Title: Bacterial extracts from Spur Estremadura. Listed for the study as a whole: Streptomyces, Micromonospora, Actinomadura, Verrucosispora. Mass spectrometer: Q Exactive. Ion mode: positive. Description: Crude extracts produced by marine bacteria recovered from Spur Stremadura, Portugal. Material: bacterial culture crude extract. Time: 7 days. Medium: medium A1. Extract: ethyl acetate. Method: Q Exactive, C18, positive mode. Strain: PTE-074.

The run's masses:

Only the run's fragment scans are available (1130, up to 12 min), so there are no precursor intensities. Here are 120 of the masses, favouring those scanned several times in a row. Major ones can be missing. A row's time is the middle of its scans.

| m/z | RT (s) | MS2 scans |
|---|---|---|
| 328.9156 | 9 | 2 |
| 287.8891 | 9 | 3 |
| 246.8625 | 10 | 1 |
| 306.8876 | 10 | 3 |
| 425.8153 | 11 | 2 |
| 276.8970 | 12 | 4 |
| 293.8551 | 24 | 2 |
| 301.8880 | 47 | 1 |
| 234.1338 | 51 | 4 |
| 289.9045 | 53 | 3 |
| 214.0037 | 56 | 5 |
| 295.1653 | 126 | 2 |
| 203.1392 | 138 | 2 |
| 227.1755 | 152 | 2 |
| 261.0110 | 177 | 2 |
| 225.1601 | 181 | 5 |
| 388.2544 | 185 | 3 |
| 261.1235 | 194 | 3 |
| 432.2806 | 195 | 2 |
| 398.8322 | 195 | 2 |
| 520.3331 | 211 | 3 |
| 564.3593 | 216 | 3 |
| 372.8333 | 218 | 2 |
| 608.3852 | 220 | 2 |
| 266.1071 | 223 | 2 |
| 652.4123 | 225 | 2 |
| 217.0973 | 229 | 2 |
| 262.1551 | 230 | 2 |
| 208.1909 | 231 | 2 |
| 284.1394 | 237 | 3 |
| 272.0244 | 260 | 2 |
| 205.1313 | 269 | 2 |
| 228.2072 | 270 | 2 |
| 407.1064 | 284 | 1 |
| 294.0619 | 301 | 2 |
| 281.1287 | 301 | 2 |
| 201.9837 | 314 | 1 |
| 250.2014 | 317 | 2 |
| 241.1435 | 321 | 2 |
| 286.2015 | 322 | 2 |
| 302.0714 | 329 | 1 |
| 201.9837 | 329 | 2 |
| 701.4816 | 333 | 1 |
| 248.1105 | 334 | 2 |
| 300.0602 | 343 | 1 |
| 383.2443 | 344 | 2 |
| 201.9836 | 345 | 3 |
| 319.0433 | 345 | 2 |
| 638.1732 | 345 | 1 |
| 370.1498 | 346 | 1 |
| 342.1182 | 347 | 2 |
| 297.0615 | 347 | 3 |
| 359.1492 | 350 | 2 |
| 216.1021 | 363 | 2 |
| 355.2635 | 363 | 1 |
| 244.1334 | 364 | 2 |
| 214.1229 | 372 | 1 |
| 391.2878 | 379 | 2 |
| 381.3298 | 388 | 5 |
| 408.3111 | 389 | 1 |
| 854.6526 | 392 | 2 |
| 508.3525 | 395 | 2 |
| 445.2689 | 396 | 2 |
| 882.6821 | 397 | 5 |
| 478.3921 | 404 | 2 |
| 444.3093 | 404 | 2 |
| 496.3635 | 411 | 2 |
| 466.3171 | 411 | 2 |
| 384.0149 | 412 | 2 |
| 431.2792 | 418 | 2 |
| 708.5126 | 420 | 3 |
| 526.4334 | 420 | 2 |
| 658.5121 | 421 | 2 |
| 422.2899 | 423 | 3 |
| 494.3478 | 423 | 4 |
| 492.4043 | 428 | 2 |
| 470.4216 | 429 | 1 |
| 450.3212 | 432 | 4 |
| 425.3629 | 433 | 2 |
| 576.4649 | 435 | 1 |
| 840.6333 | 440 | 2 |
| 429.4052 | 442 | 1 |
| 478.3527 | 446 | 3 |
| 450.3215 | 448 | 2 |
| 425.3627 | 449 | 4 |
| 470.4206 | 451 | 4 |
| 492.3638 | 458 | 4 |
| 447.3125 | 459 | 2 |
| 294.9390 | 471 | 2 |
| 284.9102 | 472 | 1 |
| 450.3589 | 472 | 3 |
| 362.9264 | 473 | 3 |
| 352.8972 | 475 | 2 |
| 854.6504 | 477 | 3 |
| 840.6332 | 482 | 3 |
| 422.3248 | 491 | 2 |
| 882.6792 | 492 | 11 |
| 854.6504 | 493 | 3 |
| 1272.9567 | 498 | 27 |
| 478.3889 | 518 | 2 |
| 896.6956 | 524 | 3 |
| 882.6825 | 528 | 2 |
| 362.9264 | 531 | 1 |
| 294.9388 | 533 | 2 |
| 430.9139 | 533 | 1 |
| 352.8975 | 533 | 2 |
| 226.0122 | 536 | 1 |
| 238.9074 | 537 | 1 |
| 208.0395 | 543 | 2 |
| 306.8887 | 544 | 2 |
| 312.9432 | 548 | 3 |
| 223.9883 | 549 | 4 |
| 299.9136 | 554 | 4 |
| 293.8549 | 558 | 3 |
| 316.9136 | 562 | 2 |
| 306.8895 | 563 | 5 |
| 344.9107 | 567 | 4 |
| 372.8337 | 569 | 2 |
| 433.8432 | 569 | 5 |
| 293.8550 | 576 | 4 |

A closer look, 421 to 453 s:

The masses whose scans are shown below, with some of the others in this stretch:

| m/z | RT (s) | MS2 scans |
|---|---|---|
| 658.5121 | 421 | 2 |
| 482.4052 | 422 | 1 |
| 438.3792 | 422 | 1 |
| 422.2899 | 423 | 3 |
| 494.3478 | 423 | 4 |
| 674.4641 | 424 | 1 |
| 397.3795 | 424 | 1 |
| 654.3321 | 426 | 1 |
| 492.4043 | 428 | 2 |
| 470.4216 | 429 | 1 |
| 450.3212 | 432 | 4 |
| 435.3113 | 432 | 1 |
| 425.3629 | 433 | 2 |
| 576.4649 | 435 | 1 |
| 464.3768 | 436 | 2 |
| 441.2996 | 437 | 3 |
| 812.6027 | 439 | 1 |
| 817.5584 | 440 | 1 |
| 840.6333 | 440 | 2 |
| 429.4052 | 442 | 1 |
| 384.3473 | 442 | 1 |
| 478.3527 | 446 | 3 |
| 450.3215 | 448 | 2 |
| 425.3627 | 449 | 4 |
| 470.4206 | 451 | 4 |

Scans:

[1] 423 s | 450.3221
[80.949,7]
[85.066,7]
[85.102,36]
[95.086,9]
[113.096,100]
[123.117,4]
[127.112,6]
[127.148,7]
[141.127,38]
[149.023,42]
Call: Composition C26H44NO5+; not identified further.
Peak formulas, by exact mass: 149.023: C8H5O3+; 141.127: C9H17O+; 127.148: C9H19+; 127.112: C8H15O+; 113.096: C7H13O+; 95.086: C7H11+; 85.102: C6H13+; 85.066: C5H9O+

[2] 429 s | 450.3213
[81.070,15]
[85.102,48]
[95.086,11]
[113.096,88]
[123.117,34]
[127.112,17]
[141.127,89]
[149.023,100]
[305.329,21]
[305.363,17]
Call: Likely formula C26H40O5 ([M+NH4]+, ion C26H44NO5+).
Peak formulas, by exact mass: 149.023: C8H5O3+; 141.127: C9H17O+; 127.112: C8H15O+; 123.117: C9H15+; 113.096: C7H13O+; 95.086: C7H11+; 85.102: C6H13+; 81.070: C6H9+

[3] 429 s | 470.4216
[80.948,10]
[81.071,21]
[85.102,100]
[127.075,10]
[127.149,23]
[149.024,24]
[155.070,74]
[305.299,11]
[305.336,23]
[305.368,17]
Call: Likely formula C28H52O4 ([M+NH4]+, ion C28H56NO4+). Class: Fatty Acyls.
Peak formulas, by exact mass: 155.070: C8H11O3+; 127.149: C9H19+; 127.075: C7H11O2+; 85.102: C6H13+; 81.071: C6H9+
Ranked candidates for C28H52O4 [M+NH4]+: CC(C)CCCCCCCCOC(=O)C1CCCCC1C(=O)OCCCCCCC(C)C (0.21); bis(8-methylnonyl) cyclohexane-1,2-dicarboxylate, CC(C)CCCCCCCOC(=O)C1CCCCC1C(=O)OCCCCCCCC(C)C (0.11); 1-O-nonyl 2-O-undecyl cyclohexane-1,2-dicarboxylate, CCCCCCCCCCCOC(=O)C1CCCCC1C(=O)OCCCCCCCCC (0.05); CCCCCCCCCCCOC(=O)C1CCCCC1C(=O)OCCCCCCC(C)C (0.04); other (0.59)

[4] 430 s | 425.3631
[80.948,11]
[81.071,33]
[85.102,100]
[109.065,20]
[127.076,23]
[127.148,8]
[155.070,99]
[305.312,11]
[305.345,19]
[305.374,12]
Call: Likely DINCH, CC(C)CCCCCCOC(=O)C1CCCCC1C(=O)OCCCCCCC(C)C (C26H48O4, [M+H]+).
Peak formulas, by exact mass: 155.070: C8H11O3+; 127.148: C9H19+ from *CCCCCCC(C)C; 127.076: C7H11O2+; 109.065: C7H9O+; 85.102: C6H13+ from *CCCC(C)C; 81.071: C6H9+
Ranked candidates for C26H48O4 [M+H]+: DINCH, CC(C)CCCCCCOC(=O)C1CCCCC1C(=O)OCCCCCCC(C)C (0.81); dinonyl cyclohexane-1,2-dicarboxylate, CCCCCCCCCOC(=O)C1CCCCC1C(=O)OCCCCCCCCC (0.04); other (0.15)

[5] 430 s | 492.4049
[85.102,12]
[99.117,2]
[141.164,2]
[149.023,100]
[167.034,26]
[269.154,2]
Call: Likely formula C30H50O4 ([M+NH4]+, ion C30H54NO4+).
Peak formulas, by exact mass: 167.034: C8H7O4+; 149.023: C8H5O3+; 85.102: C6H13+
Ranked candidates for C30H50O4 [M+NH4]+: Diundecyl phthalate, CCCCCCCCCCCOC(=O)c1ccccc1C(=O)OCCCCCCCCCCC (0.04); bis(9-methyldecyl) benzene-1,4-dicarboxylate, CC(C)CCCCCCCCOC(=O)c1ccc(C(=O)OCCCCCCCCC(C)C)cc1 (0.03); CCCCCCCCCCCCOC(=O)c1ccc(C(=O)OCCCCCCCCCC)cc1 (in silico) (0.03); other (0.90)

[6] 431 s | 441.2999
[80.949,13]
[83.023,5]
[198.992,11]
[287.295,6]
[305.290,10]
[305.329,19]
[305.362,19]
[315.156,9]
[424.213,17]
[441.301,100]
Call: Ion formula probably C28H41O4+. A better scan would help confirm this.

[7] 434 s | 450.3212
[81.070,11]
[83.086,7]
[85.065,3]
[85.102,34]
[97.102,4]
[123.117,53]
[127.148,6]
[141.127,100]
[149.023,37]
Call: Composition C26H44NO5+; not identified further.
Peak formulas, by exact mass: 149.023: C8H5O3+; 141.127: C9H17O+; 127.148: C9H19+; 123.117: C9H15+; 97.102: C7H13+; 85.102: C6H13+; 83.086: C6H11+; 81.070: C6H9+

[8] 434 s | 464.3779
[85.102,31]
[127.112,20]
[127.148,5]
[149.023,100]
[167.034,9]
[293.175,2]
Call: Ranked ion formulas (unconfirmed): C25H54NO4S+ 0.10. Low-mass fragments fit 127.148 C9H19+, 127.112 C8H15O+, 85.102 C6H13+.

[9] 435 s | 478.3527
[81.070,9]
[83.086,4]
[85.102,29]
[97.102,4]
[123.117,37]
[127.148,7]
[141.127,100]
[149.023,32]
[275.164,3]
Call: Ion formula probably C28H48NO5+.
Peak formulas, by exact mass: 149.023: C8H5O3+; 141.127: C9H17O+; 127.148: C9H19+; 123.117: C9H15+; 97.102: C7H13+; 85.102: C6H13+; 81.070: C6H9+

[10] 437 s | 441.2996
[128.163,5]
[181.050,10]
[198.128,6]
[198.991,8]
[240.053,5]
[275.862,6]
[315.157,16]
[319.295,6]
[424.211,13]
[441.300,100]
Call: Ion formula probably C28H41O4+. A better scan would help confirm this.

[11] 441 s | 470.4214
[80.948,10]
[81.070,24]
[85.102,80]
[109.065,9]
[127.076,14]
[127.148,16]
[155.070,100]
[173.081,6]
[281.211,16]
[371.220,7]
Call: Likely formula C28H52O4 ([M+NH4]+, ion C28H56NO4+).
Peak formulas, by exact mass: 173.081: C8H13O4+; 155.070: C8H11O3+; 127.148: C9H19+; 127.076: C7H11O2+; 109.065: C7H9O+; 85.102: C6H13+; 81.070: C6H9+
Ranked candidates for C28H52O4 [M+NH4]+: CC(C)CCCCCCCCOC(=O)C1CCCCC1C(=O)OCCCCCCC(C)C (0.21); bis(8-methylnonyl) cyclohexane-1,2-dicarboxylate, CC(C)CCCCCCCOC(=O)C1CCCCC1C(=O)OCCCCCCCC(C)C (0.11); 1-O-nonyl 2-O-undecyl cyclohexane-1,2-dicarboxylate, CCCCCCCCCCCOC(=O)C1CCCCC1C(=O)OCCCCCCCCC (0.05); CCCCCCCCCCCOC(=O)C1CCCCC1C(=O)OCCCCCCC(C)C (0.04); other (0.59)

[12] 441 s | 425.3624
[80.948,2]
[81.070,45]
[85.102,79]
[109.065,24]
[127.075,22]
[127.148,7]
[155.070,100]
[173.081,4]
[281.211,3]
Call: Likely DINCH, CC(C)CCCCCCOC(=O)C1CCCCC1C(=O)OCCCCCCC(C)C (C26H48O4, [M+H]+). Class: Fatty Acyls.
Peak formulas, by exact mass: 173.081: C8H13O4+; 155.070: C8H11O3+; 127.148: C9H19+ from *CCCCCCC(C)C; 127.075: C7H11O2+; 109.065: C7H9O+; 85.102: C6H13+ from *CCCC(C)C; 81.070: C6H9+
Ranked candidates for C26H48O4 [M+H]+: DINCH, CC(C)CCCCCCOC(=O)C1CCCCC1C(=O)OCCCCCCC(C)C (0.82); dinonyl cyclohexane-1,2-dicarboxylate, CCCCCCCCCOC(=O)C1CCCCC1C(=O)OCCCCCCCCC (0.04); other (0.14)

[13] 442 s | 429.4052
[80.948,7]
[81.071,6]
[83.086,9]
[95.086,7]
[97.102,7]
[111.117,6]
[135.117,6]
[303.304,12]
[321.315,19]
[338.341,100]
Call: Composition C25H53N2O3+; not identified further.
Peak formulas, by exact mass: 338.341: C22H44NO+; 321.315: C22H41O+; 303.304: C22H39+; 135.117: C10H15+; 111.117: C8H15+; 97.102: C7H13+; 95.086: C7H11+; 83.086: C6H11+; 81.071: C6H9+

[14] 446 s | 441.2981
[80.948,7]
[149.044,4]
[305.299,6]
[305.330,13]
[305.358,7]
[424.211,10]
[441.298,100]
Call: Ion formula probably C26H42NaO4+. A better scan would help confirm this.

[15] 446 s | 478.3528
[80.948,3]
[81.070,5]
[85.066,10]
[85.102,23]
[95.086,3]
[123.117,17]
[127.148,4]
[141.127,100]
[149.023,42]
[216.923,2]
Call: Ion formula probably C28H48NO5+.
Peak formulas, by exact mass: 149.023: C8H5O3+; 141.127: C9H17O+; 127.148: C9H19+; 123.117: C9H15+; 85.102: C6H13+; 85.066: C5H9O+; 81.070: C6H9+

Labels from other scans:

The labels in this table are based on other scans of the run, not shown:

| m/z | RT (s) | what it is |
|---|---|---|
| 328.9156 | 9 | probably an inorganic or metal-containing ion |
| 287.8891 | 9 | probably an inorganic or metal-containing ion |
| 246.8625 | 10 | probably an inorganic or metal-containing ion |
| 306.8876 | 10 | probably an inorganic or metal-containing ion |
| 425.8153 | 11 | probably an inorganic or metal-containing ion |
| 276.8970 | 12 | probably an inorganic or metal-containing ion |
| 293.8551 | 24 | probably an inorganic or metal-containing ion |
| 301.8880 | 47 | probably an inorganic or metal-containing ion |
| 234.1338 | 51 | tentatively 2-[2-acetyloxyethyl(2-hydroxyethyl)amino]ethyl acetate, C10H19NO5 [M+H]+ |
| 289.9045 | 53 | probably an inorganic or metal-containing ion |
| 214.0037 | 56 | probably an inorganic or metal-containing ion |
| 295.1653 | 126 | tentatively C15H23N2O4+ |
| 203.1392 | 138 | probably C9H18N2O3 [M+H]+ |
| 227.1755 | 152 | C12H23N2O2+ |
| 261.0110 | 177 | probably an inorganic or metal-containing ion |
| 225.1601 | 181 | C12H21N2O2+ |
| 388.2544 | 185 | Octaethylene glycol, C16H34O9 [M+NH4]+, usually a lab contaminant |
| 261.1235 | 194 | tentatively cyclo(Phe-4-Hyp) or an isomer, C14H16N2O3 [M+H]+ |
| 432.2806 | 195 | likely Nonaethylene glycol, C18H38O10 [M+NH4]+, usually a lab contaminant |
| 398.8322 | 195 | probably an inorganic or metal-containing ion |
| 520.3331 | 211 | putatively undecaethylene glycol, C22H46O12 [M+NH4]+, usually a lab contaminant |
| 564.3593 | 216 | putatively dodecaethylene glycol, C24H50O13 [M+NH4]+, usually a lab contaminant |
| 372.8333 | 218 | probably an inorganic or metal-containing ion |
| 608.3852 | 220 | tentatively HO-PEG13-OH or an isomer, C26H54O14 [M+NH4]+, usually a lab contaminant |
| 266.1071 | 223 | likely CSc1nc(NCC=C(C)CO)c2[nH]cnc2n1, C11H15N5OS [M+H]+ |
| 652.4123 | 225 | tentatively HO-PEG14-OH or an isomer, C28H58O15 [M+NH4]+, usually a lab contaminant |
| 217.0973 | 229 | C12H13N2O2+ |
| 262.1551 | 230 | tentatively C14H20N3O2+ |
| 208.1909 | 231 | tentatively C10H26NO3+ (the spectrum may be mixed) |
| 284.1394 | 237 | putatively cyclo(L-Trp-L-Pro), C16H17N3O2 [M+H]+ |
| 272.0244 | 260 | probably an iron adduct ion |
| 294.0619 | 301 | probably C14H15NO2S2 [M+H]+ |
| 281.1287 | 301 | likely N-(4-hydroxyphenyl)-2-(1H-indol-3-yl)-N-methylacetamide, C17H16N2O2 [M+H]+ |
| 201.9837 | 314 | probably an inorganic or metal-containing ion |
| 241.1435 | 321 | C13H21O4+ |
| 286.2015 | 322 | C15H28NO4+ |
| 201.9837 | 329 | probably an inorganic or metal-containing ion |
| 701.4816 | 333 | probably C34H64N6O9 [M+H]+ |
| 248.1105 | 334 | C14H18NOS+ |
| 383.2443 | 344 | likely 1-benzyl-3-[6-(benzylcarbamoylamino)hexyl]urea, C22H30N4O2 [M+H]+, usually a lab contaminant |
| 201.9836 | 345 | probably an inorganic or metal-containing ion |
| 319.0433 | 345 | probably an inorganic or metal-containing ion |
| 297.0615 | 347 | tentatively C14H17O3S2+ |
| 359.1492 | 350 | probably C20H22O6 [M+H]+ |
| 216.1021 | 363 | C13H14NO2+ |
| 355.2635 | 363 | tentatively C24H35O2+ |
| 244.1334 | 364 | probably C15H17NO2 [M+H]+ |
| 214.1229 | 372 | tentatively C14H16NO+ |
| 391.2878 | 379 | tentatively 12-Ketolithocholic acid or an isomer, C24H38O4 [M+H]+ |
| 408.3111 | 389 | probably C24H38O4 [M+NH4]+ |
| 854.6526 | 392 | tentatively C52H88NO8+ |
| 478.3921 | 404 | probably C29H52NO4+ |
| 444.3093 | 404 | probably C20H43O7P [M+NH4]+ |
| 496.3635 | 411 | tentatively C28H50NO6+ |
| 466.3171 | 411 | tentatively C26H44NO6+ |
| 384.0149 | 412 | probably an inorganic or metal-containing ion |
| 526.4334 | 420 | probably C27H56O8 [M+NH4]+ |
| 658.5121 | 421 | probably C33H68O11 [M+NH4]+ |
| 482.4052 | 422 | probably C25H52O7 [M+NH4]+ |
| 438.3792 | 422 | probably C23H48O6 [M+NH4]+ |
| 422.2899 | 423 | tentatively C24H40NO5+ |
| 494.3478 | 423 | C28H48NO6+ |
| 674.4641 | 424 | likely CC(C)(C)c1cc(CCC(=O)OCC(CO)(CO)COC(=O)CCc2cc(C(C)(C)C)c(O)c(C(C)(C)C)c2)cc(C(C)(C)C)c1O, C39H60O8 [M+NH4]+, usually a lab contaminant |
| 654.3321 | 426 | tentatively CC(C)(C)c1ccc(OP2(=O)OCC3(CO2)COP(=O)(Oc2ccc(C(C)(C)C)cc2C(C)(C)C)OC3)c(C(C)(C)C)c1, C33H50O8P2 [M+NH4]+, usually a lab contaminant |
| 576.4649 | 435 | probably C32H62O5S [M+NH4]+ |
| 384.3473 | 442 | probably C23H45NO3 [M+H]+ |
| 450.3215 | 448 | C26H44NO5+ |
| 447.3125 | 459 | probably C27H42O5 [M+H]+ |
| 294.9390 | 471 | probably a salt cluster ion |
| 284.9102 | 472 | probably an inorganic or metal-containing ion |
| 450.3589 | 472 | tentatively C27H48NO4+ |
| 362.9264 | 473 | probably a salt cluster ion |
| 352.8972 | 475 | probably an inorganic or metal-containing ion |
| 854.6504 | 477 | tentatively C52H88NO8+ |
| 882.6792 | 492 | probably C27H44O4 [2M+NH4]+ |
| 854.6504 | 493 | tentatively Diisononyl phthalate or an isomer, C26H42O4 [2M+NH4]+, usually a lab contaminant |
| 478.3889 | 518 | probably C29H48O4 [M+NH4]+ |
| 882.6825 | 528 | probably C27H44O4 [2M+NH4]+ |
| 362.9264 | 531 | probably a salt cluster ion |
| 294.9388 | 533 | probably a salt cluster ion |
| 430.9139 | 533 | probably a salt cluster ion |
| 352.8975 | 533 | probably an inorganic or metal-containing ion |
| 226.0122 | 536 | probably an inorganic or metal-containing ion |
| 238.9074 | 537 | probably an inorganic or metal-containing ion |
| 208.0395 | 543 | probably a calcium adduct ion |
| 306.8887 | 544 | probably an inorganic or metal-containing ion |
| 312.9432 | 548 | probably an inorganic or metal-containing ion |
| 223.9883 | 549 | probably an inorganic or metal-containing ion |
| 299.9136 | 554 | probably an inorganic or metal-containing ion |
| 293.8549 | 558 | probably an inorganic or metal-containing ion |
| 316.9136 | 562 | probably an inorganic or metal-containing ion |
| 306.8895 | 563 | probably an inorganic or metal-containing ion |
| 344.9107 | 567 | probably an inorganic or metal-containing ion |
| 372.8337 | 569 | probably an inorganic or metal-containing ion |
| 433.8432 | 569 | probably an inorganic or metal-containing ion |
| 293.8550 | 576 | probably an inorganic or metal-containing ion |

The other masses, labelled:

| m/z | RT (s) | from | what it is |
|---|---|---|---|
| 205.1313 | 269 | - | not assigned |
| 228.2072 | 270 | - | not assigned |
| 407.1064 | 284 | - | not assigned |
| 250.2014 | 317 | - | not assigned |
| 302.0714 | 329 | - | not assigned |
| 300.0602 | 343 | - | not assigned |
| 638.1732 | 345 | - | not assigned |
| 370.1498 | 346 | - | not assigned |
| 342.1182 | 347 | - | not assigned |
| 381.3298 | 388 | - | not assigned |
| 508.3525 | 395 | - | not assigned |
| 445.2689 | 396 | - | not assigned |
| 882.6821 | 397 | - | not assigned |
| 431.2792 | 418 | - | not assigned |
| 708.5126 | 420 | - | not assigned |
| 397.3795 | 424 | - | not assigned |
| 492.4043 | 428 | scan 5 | probably C30H50O4 [M+NH4]+ |
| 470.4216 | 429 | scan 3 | probably C28H52O4 [M+NH4]+ |
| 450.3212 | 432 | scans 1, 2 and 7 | probably C26H40O5 [M+NH4]+ |
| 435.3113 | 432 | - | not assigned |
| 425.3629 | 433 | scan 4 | likely DINCH, C26H48O4 [M+H]+, usually a lab contaminant |
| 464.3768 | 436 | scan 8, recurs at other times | not assigned (perhaps background, or a peak's tail) |
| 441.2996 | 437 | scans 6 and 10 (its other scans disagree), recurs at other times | tentatively C28H41O4+ (perhaps background, or a peak's tail) |
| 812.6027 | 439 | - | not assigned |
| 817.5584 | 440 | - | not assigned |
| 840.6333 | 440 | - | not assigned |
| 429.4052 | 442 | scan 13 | C25H53N2O3+ |
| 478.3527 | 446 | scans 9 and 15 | tentatively C28H48NO5+ |
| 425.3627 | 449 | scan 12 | likely DINCH, C26H48O4 [M+H]+, usually a lab contaminant |
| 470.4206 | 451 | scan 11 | probably C28H52O4 [M+NH4]+ |
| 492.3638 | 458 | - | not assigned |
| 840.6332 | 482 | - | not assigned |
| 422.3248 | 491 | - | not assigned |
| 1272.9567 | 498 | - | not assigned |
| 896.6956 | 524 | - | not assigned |